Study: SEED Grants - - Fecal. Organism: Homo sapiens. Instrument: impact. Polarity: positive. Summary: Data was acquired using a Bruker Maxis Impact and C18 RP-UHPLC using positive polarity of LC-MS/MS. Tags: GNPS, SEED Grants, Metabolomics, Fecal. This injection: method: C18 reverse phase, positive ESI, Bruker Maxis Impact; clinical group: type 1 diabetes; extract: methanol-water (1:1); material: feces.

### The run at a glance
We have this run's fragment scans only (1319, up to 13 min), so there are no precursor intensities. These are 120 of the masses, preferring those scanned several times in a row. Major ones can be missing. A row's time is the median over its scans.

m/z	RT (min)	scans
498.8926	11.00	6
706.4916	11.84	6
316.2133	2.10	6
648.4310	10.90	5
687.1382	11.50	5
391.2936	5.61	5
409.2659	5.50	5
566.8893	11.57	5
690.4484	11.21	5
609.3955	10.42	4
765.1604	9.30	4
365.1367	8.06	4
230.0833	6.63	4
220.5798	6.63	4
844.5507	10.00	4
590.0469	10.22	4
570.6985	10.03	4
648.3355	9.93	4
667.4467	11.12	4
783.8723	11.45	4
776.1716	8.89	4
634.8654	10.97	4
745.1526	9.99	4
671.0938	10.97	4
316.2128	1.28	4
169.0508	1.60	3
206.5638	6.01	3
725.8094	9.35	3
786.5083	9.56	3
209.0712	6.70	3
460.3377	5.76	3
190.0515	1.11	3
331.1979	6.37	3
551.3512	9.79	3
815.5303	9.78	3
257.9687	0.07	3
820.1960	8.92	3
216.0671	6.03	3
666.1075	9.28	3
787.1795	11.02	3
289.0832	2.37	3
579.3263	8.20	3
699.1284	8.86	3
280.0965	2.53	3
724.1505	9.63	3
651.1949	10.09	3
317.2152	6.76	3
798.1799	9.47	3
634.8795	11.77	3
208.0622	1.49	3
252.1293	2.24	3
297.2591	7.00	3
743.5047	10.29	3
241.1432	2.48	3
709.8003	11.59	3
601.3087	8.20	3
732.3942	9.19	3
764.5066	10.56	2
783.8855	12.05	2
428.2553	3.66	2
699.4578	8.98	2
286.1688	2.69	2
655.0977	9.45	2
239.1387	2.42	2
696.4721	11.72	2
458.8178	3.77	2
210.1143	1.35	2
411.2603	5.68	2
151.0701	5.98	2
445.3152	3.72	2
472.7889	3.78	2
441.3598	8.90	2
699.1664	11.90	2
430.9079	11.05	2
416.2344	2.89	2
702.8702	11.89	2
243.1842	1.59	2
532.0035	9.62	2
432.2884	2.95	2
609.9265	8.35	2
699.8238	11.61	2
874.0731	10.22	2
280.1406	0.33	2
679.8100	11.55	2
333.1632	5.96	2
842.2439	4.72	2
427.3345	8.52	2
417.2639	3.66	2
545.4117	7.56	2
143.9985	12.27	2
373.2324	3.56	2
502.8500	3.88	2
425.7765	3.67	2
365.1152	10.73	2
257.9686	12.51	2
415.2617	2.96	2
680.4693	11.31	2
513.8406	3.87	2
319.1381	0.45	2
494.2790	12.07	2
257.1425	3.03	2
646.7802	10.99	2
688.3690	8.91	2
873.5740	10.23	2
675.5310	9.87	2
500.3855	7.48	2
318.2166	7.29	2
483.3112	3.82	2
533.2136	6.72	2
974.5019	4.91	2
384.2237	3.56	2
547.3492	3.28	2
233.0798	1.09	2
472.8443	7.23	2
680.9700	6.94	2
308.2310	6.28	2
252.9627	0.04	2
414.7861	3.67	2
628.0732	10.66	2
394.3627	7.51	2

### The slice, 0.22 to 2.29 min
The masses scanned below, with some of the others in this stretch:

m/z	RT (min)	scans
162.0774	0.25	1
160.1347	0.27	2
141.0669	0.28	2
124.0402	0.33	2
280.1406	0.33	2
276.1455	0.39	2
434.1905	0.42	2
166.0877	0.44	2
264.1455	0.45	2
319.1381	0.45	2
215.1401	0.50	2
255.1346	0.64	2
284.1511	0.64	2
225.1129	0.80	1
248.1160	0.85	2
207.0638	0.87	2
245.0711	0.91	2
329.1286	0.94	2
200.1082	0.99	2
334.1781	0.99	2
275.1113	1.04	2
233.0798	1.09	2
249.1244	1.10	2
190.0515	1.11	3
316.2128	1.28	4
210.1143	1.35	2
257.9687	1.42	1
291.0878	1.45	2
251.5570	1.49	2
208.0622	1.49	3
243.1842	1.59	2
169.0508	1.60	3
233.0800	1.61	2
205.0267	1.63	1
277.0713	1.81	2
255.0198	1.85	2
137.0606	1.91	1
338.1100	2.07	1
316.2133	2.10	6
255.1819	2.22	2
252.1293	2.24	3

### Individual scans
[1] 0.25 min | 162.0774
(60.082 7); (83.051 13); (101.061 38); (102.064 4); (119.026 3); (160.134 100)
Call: Ion formula probably C6H12NO4+. Some main peaks are unassigned, so the spectrum may be mixed.

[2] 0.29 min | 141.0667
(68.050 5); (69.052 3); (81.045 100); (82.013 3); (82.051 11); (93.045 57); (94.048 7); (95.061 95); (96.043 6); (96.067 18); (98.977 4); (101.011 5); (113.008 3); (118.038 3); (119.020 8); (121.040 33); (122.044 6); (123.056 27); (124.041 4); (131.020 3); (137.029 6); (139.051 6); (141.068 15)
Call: Tentatively imidazole propionate, O=C(O)CCc1c[nH]cn1 (C6H8N2O2, [M+H]+). Likely class: Azoles.
Candidates for C6H8N2O2 [M+H]+, with the chance of each: imidazole propionate, O=C(O)CCc1c[nH]cn1 (67%); other (33%)
Peak formulas, by exact mass: 141.068 = C6H9N2O2+ precursor; 124.041 = C6H6NO2+ (loss of NH3); 123.056 = C6H7N2O+ (loss of H2O); 96.043 = C5H6NO+ (loss of CH3NO); 95.061 = C5H7N2+ (loss of CH2O2); 93.045 = C5H5N2+ (loss of CH4O2); 81.045 = C4H5N2+ (loss of C2H4O2); 68.050 = C4H6N+ (loss of C2H3NO2)

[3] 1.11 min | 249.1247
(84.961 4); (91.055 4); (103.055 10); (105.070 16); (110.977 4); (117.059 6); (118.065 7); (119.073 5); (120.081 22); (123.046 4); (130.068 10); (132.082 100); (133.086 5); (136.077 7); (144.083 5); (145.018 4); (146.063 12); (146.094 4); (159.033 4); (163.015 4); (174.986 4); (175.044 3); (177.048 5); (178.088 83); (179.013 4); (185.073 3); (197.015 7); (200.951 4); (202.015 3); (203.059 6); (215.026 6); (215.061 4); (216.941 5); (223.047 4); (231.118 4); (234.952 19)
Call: C13H17N2O3+; most likely C13H16N2O3 as [M+H]+. No structure assigned.
Peak formulas, by exact mass: 178.088 = C10H12NO2+ (loss of C3H5NO); 136.077 = C8H10NO+; 132.082 = C9H10N+; 123.046 = C7H7O2+; 120.081 = C8H10N+; 118.065 = C8H8N+; 105.070 = C8H9+; 103.055 = C8H7+; 91.055 = C7H7+

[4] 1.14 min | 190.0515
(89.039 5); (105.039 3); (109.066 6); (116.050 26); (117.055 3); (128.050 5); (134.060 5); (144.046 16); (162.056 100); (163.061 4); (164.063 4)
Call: Kynurenic acid, C10H7NO3, [M+H]+, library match (level 2). SMILES O=C(O)c1cc(=O)c2ccccc2[nH]1 Stereochemistry is not determined.
Peak formulas, by exact mass: 162.056 = C9H8NO2+ (loss of CO); 144.046 = C9H6NO+ (loss of CH2O2); 134.060 = C8H8NO+ (loss of C2O2); 116.050 = C8H6N+ (loss of C2H2O3); 89.039 = C7H5+

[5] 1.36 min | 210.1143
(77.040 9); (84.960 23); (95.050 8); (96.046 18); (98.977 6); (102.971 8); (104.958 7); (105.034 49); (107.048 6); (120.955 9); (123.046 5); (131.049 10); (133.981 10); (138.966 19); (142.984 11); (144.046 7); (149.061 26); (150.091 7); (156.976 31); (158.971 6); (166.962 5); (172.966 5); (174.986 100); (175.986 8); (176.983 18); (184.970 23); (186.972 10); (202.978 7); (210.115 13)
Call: Ion formula probably C11H16NO3+. Some main peaks are unassigned, so the spectrum may be mixed.

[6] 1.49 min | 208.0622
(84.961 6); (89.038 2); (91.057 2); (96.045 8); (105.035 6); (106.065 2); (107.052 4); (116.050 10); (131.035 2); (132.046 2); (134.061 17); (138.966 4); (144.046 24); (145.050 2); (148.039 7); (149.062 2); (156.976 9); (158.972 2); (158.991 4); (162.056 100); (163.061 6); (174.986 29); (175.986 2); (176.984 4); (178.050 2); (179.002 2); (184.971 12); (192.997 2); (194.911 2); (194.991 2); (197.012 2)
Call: Reads as calcium adduct ion (CaC7H15NO2Na+).

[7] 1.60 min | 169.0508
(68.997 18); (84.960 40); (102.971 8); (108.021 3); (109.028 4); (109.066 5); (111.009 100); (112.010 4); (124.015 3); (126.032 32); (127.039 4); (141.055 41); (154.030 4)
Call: Tentatively 2,6-Dimethoxyquinone, COC1=CC(=O)C=C(OC)C1=O (C8H8O4, [M+H]+).
Candidates for C8H8O4 [M+H]+, with the chance of each: 2,6-Dimethoxyquinone, COC1=CC(=O)C=C(OC)C1=O (60%); 2,5-Dimethoxy-1,4-benzoquinone, COC1=CC(=O)C(OC)=CC1=O (14%); 4,5-dimethoxycyclohexa-3,5-diene-1,2-dione, COC1=CC(=O)C(=O)C=C1OC (5%); 3,5-dimethoxycyclohexa-3,5-diene-1,2-dione, COC1=CC(=O)C(=O)C(OC)=C1 (4%); other (17%)
Peak formulas, by exact mass: 141.055 = C7H9O3+ (loss of CO); 127.039 = C6H7O3+ (loss of C2H2O); 111.009 = C5H3O3+ (loss of C3H6O); 68.997 = C3HO2+

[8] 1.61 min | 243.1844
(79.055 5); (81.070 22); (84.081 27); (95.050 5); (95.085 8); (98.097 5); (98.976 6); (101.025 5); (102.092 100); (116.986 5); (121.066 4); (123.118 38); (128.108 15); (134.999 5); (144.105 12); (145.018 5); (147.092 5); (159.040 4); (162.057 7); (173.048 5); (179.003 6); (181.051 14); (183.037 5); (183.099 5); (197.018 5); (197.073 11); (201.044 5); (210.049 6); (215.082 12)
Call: Fragments with one fitting formula: 123.118 C9H15+, 98.097 C6H12N+, 84.081 C5H10N+. Formula: undetermined. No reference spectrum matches.

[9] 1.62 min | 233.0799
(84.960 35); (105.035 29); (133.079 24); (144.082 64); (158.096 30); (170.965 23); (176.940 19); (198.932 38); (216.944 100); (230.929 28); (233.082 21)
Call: The ion is C11H14NaO4+. This ion alone may not settle the call. Some main peaks are unassigned, so the spectrum may be mixed.

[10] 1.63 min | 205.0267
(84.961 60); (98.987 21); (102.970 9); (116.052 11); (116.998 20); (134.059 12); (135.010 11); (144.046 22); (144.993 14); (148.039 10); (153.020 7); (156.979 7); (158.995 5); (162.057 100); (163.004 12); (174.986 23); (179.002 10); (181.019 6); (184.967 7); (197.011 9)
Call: Reads as calcium adduct ion (CaC5H11NO5+).

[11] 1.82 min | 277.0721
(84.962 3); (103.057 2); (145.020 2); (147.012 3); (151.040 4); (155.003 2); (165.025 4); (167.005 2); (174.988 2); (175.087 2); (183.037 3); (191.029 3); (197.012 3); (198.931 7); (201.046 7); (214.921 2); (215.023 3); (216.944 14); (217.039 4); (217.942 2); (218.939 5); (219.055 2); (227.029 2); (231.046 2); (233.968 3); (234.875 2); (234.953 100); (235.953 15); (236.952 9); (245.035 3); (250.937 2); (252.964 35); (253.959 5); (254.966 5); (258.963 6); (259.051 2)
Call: Reads as inorganic or metal-containing ion.

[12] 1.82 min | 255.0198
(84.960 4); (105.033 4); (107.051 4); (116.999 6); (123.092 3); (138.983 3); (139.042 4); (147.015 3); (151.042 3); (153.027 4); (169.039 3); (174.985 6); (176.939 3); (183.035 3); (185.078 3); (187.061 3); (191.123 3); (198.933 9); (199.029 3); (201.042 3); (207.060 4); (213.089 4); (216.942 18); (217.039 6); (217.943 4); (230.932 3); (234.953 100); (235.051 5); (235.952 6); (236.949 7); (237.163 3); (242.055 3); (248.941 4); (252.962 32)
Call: Reads as inorganic or metal-containing ion.

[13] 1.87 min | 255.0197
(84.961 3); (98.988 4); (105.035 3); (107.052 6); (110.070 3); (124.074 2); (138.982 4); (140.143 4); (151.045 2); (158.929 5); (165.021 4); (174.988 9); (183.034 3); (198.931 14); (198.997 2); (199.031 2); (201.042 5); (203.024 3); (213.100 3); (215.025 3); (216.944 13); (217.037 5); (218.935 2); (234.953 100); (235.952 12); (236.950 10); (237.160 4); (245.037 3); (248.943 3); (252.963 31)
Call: Reads as inorganic or metal-containing ion.

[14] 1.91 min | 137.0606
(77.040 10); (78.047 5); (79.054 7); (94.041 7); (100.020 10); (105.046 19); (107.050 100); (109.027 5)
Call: C8H9O2+; most likely C8H8O2 as [M+H]+. No structure assigned.
Peak formulas, by exact mass: 109.027 = C6H5O2+ (loss of C2H4); 107.050 = C7H7O+ (loss of CH2O); 79.054 = C6H7+ (loss of C2H2O2); 77.040 = C6H5+ (loss of C2H4O2)

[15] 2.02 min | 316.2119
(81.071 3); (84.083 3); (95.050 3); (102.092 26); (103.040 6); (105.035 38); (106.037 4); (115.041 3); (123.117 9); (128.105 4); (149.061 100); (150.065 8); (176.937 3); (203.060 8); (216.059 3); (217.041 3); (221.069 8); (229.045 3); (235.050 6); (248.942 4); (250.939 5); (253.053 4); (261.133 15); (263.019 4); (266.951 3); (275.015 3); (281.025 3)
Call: Ion formula probably C16H30NO5+.
Peak formulas, by exact mass: 149.061 = C9H9O2+; 123.117 = C9H15+; 105.035 = C7H5O+; 103.040 = C4H7O3+

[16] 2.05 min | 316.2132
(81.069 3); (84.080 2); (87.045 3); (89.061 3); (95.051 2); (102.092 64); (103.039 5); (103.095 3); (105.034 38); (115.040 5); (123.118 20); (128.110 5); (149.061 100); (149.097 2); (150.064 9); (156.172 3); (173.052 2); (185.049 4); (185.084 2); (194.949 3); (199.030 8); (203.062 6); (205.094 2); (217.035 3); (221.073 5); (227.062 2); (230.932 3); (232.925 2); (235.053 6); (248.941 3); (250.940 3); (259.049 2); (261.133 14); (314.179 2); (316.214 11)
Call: C16H30NO5+; most likely C16H29NO5 as [M+H]+. No structure assigned.
Candidates for C16H29NO5 [M+H]+, with the chance of each: COC(=O)CCC(=O)OCCN1C(C)(C)CC(O)CC1(C)C (21%); COC(=O)CCC(=O)OC1CC(C)(C)N(CCO)C(C)(C)C1 (in silico) (6%); other (73%)
Peak formulas, by exact mass: 316.214 = C16H30NO5+ precursor; 149.061 = C9H9O2+; 123.118 = C9H15+; 115.040 = C5H7O3+; 105.034 = C7H5O+; 103.039 = C4H7O3+; 102.092 = C5H12NO+

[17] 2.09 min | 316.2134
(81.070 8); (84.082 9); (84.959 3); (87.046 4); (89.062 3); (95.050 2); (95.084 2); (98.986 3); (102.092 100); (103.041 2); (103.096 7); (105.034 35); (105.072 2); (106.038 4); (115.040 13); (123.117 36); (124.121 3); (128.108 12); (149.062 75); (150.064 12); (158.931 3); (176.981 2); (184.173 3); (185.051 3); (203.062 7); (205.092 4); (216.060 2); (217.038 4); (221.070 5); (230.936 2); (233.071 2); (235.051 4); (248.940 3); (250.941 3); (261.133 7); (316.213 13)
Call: C16H30NO5+; most likely C16H29NO5 as [M+H]+. No structure assigned.
Candidates for C16H29NO5 [M+H]+, with the chance of each: COC(=O)CCC(=O)OCCN1C(C)(C)CC(O)CC1(C)C (21%); COC(=O)CCC(=O)OC1CC(C)(C)N(CCO)C(C)(C)C1 (in silico) (6%); other (73%)
Peak formulas, by exact mass: 316.213 = C16H30NO5+ precursor; 149.062 = C9H9O2+; 128.108 = C7H14NO+; 123.117 = C9H15+; 115.040 = C5H7O3+; 105.034 = C7H5O+; 102.092 = C5H12NO+; 84.082 = C5H10N+; 81.070 = C6H9+

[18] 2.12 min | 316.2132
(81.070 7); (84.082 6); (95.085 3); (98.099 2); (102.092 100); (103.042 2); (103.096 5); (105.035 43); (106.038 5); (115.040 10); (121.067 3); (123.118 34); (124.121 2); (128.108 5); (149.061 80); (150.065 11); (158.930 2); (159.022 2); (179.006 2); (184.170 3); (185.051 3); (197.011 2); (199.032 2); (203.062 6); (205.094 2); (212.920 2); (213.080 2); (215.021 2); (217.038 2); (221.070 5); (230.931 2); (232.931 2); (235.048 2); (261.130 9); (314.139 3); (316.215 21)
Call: C16H30NO5+; most likely C16H29NO5 as [M+H]+. No structure assigned. Likely class: Fatty Acyls.
Candidates for C16H29NO5 [M+H]+, with the chance of each: COC(=O)CCC(=O)OCCN1C(C)(C)CC(O)CC1(C)C (21%); COC(=O)CCC(=O)OC1CC(C)(C)N(CCO)C(C)(C)C1 (in silico) (6%); other (73%)
Peak formulas, by exact mass: 316.215 = C16H30NO5+ precursor; 149.061 = C9H9O2+; 128.108 = C7H14NO+; 123.118 = C9H15+; 115.040 = C5H7O3+; 105.035 = C7H5O+; 102.092 = C5H12NO+; 84.082 = C5H10N+; 81.070 = C6H9+

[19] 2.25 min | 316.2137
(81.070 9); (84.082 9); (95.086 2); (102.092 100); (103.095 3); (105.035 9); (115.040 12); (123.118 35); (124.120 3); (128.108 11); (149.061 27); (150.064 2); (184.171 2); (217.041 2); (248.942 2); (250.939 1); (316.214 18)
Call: C16H30NO5+; most likely C16H29NO5 as [M+H]+. No structure assigned.
Candidates for C16H29NO5 [M+H]+, with the chance of each: COC(=O)CCC(=O)OCCN1C(C)(C)CC(O)CC1(C)C (21%); COC(=O)CCC(=O)OC1CC(C)(C)N(CCO)C(C)(C)C1 (in silico) (6%); other (73%)
Peak formulas, by exact mass: 316.214 = C16H30NO5+ precursor; 149.061 = C9H9O2+; 128.108 = C7H14NO+; 123.118 = C9H15+; 115.040 = C5H7O3+; 105.035 = C7H5O+; 102.092 = C5H12NO+; 84.082 = C5H10N+; 81.070 = C6H9+

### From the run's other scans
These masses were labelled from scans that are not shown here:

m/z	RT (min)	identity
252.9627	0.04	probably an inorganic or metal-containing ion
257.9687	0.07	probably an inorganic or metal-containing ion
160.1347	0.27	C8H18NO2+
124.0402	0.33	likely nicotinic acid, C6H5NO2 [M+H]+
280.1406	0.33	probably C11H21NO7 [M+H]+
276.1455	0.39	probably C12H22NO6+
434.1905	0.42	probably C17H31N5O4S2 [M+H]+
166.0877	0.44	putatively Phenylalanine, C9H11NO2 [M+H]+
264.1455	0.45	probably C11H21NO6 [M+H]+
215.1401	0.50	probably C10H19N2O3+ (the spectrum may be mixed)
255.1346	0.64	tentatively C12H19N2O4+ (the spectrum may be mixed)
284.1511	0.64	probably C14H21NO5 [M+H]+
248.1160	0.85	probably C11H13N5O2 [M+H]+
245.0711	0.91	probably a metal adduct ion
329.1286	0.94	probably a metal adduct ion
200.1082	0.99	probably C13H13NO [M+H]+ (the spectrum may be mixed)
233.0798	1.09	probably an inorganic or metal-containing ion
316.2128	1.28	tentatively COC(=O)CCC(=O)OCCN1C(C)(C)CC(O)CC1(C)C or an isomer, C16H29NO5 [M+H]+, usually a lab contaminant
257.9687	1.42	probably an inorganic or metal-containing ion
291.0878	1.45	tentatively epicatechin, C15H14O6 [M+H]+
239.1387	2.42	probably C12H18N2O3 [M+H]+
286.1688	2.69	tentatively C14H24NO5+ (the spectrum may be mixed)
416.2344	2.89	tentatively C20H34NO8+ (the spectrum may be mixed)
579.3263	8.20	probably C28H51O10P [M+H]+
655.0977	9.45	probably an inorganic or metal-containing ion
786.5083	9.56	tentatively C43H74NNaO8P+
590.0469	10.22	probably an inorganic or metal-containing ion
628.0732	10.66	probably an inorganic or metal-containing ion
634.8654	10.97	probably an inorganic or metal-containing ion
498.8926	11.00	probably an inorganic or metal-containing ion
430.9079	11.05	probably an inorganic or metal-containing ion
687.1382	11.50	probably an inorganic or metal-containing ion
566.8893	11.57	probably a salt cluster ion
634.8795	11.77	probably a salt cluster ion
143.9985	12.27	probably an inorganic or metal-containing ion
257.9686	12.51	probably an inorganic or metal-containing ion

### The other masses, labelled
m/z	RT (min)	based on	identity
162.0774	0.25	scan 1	tentatively C6H12NO4+ (the spectrum may be mixed)
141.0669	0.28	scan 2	tentatively imidazole propionate, C6H8N2O2 [M+H]+
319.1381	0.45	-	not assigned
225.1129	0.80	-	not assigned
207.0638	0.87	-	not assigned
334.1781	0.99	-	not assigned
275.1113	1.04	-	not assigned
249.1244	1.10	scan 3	probably C13H16N2O3 [M+H]+
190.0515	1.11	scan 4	putatively Kynurenic acid, C10H7NO3 [M+H]+
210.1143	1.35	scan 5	tentatively C11H16NO3+ (the spectrum may be mixed)
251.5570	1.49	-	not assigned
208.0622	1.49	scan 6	probably a calcium adduct ion
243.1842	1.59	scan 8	not assigned
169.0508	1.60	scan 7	tentatively 2,6-Dimethoxyquinone, C8H8O4 [M+H]+
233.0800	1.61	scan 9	probably C11H14NaO4+ (the spectrum may be mixed)
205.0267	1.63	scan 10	probably a calcium adduct ion
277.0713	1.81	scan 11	probably an inorganic or metal-containing ion
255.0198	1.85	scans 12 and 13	probably an inorganic or metal-containing ion
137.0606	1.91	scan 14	probably C8H8O2 [M+H]+
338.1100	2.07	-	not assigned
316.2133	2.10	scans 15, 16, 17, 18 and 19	probably C16H29NO5 [M+H]+
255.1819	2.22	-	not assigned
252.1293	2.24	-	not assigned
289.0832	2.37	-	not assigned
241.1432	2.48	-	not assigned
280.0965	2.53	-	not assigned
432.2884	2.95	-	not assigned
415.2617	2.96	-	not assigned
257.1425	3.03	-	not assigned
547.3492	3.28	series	probably an ethoxylated polymer, one of a series with steps of C2H4O
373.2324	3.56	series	probably an ethoxylated polymer, one of a series with steps of C2H4O
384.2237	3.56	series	probably an ethoxylated polymer, one of a series with steps of C2H4O
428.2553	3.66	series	probably an ethoxylated polymer, one of a series with steps of C2H4O
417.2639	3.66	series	probably an ethoxylated polymer, one of a series with steps of C2H4O
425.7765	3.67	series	probably an ethoxylated polymer, one of a series with steps of C2H4O
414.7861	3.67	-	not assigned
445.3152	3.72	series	probably an ethoxylated polymer, one of a series with steps of C2H4O
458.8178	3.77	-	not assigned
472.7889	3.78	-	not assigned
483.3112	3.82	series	probably an ethoxylated polymer, one of a series with steps of C2H4O
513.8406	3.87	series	probably an ethoxylated polymer, one of a series with steps of C2H4O
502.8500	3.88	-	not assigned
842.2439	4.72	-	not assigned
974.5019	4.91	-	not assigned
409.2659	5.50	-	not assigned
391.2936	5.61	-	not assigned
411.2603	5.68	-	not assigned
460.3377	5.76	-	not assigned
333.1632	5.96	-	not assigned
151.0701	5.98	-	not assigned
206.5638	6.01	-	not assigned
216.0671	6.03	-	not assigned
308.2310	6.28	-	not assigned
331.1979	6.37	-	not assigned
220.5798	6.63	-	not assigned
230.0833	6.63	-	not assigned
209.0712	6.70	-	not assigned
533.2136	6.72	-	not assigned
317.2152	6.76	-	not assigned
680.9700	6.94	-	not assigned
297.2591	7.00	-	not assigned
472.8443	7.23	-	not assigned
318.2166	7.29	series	probably an ethoxylated polymer, one of a series with steps of C2H4O
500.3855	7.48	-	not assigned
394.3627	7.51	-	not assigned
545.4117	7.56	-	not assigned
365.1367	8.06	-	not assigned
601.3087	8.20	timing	probably [M+Na]+ of the molecule that gives 579.3263 (C28H51O10P)
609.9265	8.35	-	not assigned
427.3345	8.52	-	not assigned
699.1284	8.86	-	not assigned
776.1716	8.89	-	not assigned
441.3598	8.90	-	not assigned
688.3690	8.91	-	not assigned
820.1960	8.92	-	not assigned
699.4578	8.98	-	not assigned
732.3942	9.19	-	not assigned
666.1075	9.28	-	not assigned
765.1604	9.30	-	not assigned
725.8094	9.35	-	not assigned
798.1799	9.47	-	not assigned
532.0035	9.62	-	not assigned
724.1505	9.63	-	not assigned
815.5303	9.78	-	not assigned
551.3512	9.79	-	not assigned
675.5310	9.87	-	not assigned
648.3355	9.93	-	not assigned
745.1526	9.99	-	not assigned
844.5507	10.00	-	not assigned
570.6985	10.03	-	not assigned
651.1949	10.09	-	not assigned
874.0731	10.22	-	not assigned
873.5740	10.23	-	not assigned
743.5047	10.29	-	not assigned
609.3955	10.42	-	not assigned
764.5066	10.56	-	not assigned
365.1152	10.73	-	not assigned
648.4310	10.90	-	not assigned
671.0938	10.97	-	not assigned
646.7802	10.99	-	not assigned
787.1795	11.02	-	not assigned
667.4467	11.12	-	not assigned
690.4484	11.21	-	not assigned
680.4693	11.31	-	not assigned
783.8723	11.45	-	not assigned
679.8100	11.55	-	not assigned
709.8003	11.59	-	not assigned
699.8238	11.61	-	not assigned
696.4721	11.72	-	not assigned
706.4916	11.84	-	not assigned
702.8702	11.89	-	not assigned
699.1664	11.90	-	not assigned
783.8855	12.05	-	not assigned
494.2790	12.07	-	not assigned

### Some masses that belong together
- At 8.20 min, 2 masses probably come from one molecule, C28H51O10P: 579.3263 [M+H]+ and 601.3087 [M+Na]+.